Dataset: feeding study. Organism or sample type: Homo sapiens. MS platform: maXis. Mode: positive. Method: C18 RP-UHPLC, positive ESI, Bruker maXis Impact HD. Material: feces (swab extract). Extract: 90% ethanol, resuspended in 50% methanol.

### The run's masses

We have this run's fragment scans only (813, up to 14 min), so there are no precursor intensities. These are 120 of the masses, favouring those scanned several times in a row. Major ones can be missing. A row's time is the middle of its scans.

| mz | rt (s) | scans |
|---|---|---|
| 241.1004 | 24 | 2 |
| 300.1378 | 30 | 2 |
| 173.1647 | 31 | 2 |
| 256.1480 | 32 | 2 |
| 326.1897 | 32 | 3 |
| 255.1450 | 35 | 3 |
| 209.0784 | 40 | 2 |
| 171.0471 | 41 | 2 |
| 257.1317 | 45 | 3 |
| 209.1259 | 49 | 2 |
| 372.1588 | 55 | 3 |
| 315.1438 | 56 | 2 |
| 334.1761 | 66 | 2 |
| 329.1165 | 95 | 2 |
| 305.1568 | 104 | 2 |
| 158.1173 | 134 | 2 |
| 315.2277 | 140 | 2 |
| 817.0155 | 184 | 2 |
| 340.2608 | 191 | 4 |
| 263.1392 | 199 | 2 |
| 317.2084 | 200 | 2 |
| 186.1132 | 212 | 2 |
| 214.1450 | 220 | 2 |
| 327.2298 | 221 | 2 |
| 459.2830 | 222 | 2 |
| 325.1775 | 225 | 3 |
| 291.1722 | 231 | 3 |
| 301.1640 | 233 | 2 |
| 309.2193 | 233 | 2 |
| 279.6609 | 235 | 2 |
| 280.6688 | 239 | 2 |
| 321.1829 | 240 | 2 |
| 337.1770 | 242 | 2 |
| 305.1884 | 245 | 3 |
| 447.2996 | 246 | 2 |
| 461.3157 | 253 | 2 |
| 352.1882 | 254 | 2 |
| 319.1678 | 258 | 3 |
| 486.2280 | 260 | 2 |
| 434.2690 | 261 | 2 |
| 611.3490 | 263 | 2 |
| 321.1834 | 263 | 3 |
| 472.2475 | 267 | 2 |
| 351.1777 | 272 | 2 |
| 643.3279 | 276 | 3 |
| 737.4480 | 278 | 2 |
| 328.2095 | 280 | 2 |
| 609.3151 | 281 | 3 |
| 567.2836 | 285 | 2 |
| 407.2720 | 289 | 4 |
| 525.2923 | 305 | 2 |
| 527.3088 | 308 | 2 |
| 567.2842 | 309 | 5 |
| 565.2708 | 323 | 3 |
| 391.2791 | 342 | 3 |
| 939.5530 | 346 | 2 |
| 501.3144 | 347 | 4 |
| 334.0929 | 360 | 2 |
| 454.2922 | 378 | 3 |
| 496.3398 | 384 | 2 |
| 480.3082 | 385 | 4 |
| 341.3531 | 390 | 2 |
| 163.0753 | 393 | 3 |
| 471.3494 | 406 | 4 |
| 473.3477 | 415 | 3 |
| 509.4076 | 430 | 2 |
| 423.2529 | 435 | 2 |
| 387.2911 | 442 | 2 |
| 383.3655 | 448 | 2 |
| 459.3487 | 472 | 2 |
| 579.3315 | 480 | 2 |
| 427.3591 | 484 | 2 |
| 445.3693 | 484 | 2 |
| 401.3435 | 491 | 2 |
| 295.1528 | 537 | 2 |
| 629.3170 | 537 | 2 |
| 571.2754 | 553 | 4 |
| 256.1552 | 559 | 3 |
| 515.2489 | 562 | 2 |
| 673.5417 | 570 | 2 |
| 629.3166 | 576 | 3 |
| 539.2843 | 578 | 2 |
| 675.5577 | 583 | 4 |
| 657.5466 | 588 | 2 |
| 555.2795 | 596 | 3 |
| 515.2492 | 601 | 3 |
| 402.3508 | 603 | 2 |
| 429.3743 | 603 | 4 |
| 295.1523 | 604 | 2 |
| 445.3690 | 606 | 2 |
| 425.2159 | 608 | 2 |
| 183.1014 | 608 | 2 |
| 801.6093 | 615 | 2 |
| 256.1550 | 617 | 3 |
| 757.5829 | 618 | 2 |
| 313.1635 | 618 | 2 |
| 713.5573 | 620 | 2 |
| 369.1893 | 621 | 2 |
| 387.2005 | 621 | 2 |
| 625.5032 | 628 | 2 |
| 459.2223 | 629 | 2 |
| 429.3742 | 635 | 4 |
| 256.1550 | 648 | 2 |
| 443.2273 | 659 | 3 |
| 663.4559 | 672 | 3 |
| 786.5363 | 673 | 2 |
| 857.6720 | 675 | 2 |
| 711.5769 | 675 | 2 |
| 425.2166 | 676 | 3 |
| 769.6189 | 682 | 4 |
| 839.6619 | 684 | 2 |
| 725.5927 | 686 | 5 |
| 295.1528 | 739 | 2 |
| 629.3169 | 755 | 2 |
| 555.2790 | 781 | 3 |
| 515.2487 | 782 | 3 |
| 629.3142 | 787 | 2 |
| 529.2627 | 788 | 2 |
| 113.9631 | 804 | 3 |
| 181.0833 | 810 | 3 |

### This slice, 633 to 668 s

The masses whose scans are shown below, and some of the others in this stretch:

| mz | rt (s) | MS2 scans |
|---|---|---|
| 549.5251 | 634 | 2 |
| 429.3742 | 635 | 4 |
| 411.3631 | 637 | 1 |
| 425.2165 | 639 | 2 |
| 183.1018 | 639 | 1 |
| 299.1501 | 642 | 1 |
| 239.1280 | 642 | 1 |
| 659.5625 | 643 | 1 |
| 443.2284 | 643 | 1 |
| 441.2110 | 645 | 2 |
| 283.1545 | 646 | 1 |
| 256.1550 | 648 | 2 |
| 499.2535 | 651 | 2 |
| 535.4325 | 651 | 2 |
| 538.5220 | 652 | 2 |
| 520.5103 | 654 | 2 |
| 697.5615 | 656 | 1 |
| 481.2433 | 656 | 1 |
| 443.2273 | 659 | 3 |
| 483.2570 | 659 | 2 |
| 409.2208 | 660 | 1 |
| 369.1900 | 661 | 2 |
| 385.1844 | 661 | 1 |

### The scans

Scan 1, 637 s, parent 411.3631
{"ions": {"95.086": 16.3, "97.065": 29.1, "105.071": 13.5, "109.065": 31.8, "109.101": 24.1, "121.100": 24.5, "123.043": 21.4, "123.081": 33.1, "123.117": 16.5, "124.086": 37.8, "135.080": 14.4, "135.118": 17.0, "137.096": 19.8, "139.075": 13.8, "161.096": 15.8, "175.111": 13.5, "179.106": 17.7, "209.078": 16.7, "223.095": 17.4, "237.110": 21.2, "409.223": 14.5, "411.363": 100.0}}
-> Ion formula probably C29H47O+. This ion alone may not settle the call. Confidence 0.69.
Peak assignments: 95.086 C7H11+ | 97.065 C6H9O+ | 105.071 C8H9+ | 109.065 C7H9O+ | 109.101 C8H13+ | 123.117 C9H15+ | 135.080 C9H11O+ | 135.118 C10H15+ | 137.096 C9H13O+ | 161.096 C11H13O+ | 175.111 C12H15O+ | 411.363 precursor

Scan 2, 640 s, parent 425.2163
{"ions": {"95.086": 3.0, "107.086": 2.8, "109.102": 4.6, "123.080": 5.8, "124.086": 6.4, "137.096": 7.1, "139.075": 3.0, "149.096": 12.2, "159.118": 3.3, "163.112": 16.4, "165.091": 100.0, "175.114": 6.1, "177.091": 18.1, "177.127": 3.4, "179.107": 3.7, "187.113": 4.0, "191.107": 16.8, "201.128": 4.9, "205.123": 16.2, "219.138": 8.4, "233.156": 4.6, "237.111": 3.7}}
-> Ion formula probably C20H34NaO8+. The call may need more than this one scan. Confidence 0.62.
Peak assignments: 109.102 C8H13+ | 137.096 C9H13O+ | 149.096 C10H13O+ | 163.112 C11H15O+ | 165.091 C10H13O2+ | 177.091 C11H13O2+ | 187.113 C13H15O+ | 191.107 C12H15O2+ | 201.128 C14H17O+ | 205.123 C13H17O2+ | 233.156 C15H21O2+

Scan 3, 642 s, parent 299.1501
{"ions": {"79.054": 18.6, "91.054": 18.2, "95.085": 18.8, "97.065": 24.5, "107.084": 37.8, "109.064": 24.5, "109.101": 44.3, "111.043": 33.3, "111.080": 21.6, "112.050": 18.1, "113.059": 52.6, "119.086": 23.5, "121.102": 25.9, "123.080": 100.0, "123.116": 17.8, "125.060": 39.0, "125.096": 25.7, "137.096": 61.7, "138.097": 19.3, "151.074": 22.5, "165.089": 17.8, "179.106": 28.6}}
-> Ion formula probably C15H23O6+. Confidence 0.75.
Peak assignments: 79.054 C6H7+ | 91.054 C7H7+ | 95.085 C7H11+ | 97.065 C6H9O+ | 107.084 C8H11+ | 109.064 C7H9O+ | 109.101 C8H13+ | 111.043 C6H7O2+ | 111.080 C7H11O+ | 113.059 C6H9O2+ | 119.086 C9H11+ | 123.116 C9H15+ | 125.060 C7H9O2+ | 125.096 C8H13O+ | 137.096 C9H13O+ | 151.074 C9H11O2+ | 165.089 C10H13O2+ | 179.106 C11H15O2+

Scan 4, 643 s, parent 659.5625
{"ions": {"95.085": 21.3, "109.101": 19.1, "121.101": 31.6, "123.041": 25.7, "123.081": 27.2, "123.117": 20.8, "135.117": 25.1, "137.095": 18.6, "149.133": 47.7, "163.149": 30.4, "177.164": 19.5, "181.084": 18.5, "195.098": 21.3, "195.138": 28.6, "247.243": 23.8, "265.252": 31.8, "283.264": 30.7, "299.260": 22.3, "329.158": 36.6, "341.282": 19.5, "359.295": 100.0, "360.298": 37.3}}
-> C42H75O5+; most likely C42H74O5 as [M+H]+. No structure assigned. Confidence 0.87.
Peak assignments: 95.085 C7H11+ | 109.101 C8H13+ | 123.117 C9H15+ | 135.117 C10H15+ | 137.095 C9H13O+ | 149.133 C11H17+ | 163.149 C12H19+ | 177.164 C13H21+ | 181.084 C10H13O3+ | 195.138 C12H19O2+ | 247.243 C18H31+ | 265.252 C18H33O+ | 283.264 C18H35O2+ | 299.260 C18H35O3+ | 341.282 C24H37O+ | 359.295 C24H39O2+

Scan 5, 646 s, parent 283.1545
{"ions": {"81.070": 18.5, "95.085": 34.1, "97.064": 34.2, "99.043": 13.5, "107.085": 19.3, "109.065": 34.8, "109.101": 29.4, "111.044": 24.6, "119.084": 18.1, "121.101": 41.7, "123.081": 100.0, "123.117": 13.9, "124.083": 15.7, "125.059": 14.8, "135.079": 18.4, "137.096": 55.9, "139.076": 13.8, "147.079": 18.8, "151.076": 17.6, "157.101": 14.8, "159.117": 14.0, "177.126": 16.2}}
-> Likely artemisinin, CC1CCC2C(C)C(=O)OC3OC4(C)CCC1C32OO4 (C15H22O5, [M+H]+). Confidence 0.71.
Peak assignments: 81.070 C6H9+ | 95.085 C7H11+ | 97.064 C6H9O+ | 99.043 C5H7O2+ | 107.085 C8H11+ | 109.065 C7H9O+ | 109.101 C8H13+ | 111.044 C6H7O2+ | 119.084 C9H11+ | 123.117 C9H15+ | 125.059 C7H9O2+ | 135.079 C9H11O+ | 137.096 C9H13O+ | 139.076 C8H11O2+ | 147.079 C10H11O+ | 151.076 C9H11O2+ | 157.101 C12H13+ | 159.117 C12H15+ | 177.126 C12H17O+
Possible structures for C15H22O5 [M+H]+ (probability): artemisinin, CC1CCC2C(C)C(=O)OC3OC4(C)CCC1C32OO4 71% | CC1CCC2CC(=O)OC3(C)OC4(C)CCC1C23OO4 5% | CC1CCC23OOC(C)(O2)C2OC3(C1)C(C)C(=O)C2C 4% | CC1COC2OC3(C)CCC4C(C)C(=O)CC1C24OO3 3% | other 17%

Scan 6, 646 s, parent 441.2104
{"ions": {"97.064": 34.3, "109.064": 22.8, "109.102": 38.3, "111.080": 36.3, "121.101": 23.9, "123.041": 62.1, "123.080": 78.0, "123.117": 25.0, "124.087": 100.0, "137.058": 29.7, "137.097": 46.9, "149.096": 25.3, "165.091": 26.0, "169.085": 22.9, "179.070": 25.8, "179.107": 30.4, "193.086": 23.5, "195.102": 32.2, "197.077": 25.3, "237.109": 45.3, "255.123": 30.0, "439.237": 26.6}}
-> By mass alone: 109.102 C8H13+. Formula candidates: C20H34NaO9+ 0.10. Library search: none.

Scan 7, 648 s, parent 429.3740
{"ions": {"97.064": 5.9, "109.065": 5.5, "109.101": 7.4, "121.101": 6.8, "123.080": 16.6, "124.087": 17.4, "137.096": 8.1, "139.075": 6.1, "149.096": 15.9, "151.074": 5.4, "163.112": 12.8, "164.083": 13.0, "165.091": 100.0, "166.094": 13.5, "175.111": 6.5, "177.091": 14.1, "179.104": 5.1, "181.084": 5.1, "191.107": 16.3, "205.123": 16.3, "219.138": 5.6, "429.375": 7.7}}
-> Ion formula probably C29H49O2+. Confidence 0.70. Likely class: Prenol lipids.
Peak assignments: 97.064 C6H9O+ | 109.065 C7H9O+ | 109.101 C8H13+ | 137.096 C9H13O+ | 139.075 C8H11O2+ | 149.096 C10H13O+ | 151.074 C9H11O2+ | 163.112 C11H15O+ | 165.091 C10H13O2+ | 175.111 C12H15O+ | 177.091 C11H13O2+ | 191.107 C12H15O2+ | 205.123 C13H17O2+ | 219.138 C14H19O2+ | 429.375 precursor
Possible structures (probability): CC(C)=CCCC(C)CCCC(C)CCCC1(C)CCc2c(C)c(O)c(C)c(C)c2O1 as [M+H]+ 20% | Tocopherylquinone, CC1=C(C)C(=O)C(CCC(C)(O)CCCC(C)CCCC(C)CCCC(C)C)=C(C)C1=O as [M+H-H2O]+ 10% | Cc1c(C)c2c(c(C)c1O)CCC(C)(CCCC(C)CCCC(C)CCCC(C)(C)O)O2 as [M+H-H2O]+ 7% | other 63%

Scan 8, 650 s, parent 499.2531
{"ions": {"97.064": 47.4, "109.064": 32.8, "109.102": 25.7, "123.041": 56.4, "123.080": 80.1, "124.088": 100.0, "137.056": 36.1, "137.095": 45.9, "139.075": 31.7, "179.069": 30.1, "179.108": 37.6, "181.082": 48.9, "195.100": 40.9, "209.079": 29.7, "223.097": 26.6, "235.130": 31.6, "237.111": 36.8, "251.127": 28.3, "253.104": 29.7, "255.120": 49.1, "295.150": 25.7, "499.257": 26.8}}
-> Ion formula probably C23H40NaO10+. Confidence 0.56.
Peak assignments: 109.064 C7H9O+ | 109.102 C8H13+ | 137.056 C6H10NaO2+ | 139.075 C8H11O2+ | 179.108 C11H15O2+ | 181.082 C8H14NaO3+ | 223.097 C12H15O4+ | 295.150 C14H24NaO5+ | 499.257 precursor

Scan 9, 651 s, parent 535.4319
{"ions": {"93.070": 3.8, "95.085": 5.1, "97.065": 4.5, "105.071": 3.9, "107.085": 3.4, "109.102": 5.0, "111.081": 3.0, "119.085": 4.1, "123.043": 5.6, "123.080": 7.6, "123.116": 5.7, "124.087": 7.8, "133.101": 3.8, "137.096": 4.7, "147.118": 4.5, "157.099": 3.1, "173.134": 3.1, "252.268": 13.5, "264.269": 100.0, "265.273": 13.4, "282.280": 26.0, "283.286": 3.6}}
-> By mass alone: 109.102 C8H13+. Formula candidates: C28H59N2O7+ 0.14. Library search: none.

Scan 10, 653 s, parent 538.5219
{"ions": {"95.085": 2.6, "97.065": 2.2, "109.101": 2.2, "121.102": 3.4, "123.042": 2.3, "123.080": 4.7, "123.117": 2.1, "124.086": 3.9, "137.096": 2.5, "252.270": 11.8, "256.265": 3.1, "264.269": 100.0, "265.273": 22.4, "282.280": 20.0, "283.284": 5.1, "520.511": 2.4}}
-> ceramide; Cer 18:1;O2/16:0; C34H67NO3; [M+H]+. Double-bond positions are not determined.
Peak assignments: 252.270 C17H34N+ | 264.269 C18H34N+ | 282.280 C18H36NO+

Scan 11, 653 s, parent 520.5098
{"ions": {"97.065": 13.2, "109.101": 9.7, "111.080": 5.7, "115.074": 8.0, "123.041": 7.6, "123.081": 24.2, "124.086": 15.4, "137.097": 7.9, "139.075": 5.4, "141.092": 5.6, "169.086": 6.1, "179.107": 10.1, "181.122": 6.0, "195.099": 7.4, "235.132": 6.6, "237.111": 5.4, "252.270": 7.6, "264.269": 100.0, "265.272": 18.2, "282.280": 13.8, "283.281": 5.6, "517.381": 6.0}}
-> Comes out with scan 10, and together they fit one molecule, C34H67NO3, as [M+H]+ there and [M+H-H2O]+ here. ceramide; Cer 18:1;O2/16:0; C34H67NO3; [M+H-H2O]+.
Peak assignments: 97.065 C6H9O+ | 109.101 C8H13+ | 111.080 C7H11O+ | 115.074 C6H11O2+ | 137.097 C9H13O+ | 139.075 C8H11O2+ | 141.092 C8H13O2+ | 179.107 C11H15O2+ | 181.122 C11H17O2+ | 252.270 C17H34N+ | 264.269 C18H34N+ | 282.280 C18H36NO+

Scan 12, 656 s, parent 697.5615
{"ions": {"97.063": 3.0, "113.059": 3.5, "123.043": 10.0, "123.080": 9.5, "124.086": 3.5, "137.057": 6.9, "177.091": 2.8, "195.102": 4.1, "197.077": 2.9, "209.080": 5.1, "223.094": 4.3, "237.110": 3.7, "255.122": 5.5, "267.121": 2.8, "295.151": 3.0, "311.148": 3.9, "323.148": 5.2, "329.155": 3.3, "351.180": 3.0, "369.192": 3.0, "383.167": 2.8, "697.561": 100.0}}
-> Formula candidates: C39H78NaO8+ 0.11. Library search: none.

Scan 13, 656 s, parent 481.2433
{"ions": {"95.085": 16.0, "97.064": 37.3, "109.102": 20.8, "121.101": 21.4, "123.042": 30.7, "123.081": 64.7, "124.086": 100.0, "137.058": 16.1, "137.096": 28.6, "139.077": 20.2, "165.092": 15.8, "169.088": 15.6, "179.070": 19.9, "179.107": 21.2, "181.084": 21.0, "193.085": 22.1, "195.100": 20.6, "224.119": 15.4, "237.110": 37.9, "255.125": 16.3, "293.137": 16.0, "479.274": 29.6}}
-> Formula candidates: C25H37O9+ 0.16. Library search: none.

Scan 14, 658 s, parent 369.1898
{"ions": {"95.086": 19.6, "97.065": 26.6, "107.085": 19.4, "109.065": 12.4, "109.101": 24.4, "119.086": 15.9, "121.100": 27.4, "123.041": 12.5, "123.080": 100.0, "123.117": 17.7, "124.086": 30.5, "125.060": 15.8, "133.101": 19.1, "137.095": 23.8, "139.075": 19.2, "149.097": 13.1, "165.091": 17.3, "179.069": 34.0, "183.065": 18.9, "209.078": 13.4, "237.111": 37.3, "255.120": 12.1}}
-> By mass alone: 95.086 C7H11+. Formula candidates: C17H30NaO7+ 0.13. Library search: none.

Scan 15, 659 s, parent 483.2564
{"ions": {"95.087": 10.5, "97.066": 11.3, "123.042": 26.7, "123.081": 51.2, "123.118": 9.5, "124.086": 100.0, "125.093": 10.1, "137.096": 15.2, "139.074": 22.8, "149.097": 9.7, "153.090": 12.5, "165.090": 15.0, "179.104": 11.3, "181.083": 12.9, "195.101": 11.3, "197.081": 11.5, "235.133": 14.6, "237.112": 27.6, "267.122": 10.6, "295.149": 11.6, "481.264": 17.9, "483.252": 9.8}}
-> By mass alone: 123.118 C9H15+, 95.087 C7H11+. Formula candidates: C23H40NaO9+ 0.12. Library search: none.

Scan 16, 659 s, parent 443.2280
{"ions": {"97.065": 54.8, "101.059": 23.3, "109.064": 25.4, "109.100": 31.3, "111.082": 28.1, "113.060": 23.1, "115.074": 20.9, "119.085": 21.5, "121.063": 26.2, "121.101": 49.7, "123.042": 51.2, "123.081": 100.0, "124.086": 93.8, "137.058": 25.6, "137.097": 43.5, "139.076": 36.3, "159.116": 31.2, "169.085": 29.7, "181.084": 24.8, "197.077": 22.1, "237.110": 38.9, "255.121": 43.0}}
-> By mass alone: 111.082 C7H11O+. Formula candidates: C22H35O9+ 0.48; C20H36NaO9+ 0.10. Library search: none.

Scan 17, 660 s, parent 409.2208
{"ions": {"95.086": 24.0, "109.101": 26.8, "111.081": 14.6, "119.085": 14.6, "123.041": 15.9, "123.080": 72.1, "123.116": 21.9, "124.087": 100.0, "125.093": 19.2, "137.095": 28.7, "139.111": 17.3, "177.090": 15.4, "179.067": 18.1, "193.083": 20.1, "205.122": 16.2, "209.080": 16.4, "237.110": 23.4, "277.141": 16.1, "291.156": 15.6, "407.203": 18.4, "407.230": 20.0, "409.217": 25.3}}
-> Ion formula probably C20H34NaO7+. The call may need more than this one scan. Confidence 0.50.
Peak assignments: 95.086 C7H11+ | 109.101 C8H13+ | 111.081 C7H11O+ | 119.085 C9H11+ | 139.111 C9H15O+ | 179.067 C8H12NaO3+ | 193.083 C9H14NaO3+ | 277.141 C14H22NaO4+ | 409.217 precursor

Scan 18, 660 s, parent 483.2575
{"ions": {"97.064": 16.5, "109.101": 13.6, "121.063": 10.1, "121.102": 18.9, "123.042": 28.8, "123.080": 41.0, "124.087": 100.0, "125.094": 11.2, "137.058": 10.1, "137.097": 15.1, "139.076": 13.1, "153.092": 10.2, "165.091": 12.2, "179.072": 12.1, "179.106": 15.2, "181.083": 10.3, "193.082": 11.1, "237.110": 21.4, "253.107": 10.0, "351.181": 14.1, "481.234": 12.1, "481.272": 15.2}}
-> Formula candidates: C20H39N2O11+ 0.09. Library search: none.

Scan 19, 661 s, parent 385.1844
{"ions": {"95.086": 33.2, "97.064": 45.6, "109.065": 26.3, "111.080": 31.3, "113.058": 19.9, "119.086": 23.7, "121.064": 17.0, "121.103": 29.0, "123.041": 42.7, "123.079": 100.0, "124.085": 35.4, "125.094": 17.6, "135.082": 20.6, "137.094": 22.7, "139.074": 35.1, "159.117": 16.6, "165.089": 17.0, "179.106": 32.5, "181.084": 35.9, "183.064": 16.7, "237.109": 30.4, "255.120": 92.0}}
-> Formula candidates: C17H30NaO8+ 0.16. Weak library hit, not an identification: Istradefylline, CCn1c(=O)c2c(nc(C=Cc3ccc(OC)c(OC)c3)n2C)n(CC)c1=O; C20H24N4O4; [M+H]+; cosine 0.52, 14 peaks.

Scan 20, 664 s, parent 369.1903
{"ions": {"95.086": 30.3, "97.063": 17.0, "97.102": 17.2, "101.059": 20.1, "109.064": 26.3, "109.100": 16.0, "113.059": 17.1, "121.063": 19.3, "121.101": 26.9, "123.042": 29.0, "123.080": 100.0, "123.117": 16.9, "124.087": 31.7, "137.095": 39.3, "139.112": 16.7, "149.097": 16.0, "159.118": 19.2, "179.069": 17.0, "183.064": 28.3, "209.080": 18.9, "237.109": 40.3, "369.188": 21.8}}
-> Ion formula probably C17H30NaO7+. This scan alone may not settle the call. Confidence 0.67.
Peak assignments: 95.086 C7H11+ | 97.102 C7H13+ | 101.059 C5H9O2+ | 109.064 C7H9O+ | 113.059 C6H9O2+ | 123.117 C9H15+ | 139.112 C9H15O+ | 149.097 C10H13O+ | 159.118 C12H15+ | 209.080 C9H14NaO4+ | 237.109 C11H18NaO4+ | 369.188 precursor

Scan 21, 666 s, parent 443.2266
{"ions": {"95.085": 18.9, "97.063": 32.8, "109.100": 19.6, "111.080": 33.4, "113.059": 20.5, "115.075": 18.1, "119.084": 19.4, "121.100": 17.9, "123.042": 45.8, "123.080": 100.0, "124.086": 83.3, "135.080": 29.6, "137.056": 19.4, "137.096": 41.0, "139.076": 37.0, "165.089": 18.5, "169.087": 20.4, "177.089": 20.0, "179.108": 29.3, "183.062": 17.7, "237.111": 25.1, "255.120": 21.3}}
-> Formula candidates: C20H36NaO9+ 0.14. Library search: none.

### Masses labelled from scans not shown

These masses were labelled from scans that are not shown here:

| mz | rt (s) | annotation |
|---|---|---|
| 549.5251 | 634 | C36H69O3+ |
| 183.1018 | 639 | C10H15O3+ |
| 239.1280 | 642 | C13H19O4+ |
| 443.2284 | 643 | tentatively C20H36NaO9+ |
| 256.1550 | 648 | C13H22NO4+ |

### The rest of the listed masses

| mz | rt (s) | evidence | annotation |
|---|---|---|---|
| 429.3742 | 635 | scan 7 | tentatively C29H49O2+ |
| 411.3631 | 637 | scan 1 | tentatively C29H47O+ |
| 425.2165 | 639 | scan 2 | tentatively C20H34NaO8+ |
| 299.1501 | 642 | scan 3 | tentatively C15H23O6+ |
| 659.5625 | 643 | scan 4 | probably C42H74O5 [M+H]+ |
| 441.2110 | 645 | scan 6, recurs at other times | no label (perhaps background, or a peak's tail) |
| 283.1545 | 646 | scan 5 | likely artemisinin, C15H22O5 [M+H]+ |
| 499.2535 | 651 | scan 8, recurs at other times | tentatively C23H40NaO10+ (perhaps background, or a peak's tail) |
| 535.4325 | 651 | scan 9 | no label |
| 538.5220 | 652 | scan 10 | Cer 18:1;O2/16:0, C34H67NO3 [M+H]+ |
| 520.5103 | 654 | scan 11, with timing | probably [M+H-H2O]+ of the molecule that gives 538.5220 (Cer 18:1;O2/16:0) |
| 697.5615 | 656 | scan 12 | no label |
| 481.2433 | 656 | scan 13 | no label |
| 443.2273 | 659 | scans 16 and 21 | no label |
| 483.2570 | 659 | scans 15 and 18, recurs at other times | no label (perhaps background, or a peak's tail) |
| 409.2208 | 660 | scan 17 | tentatively C20H34NaO7+ |
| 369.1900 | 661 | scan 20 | tentatively C17H30NaO7+ |
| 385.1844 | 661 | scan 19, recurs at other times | no label (perhaps background, or a peak's tail) |

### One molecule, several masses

- At 652 s, 2 masses probably come from one molecule, Cer 18:1;O2/16:0 (C34H67NO3): 538.5220 [M+H]+ and 520.5103 [M+H-H2O]+.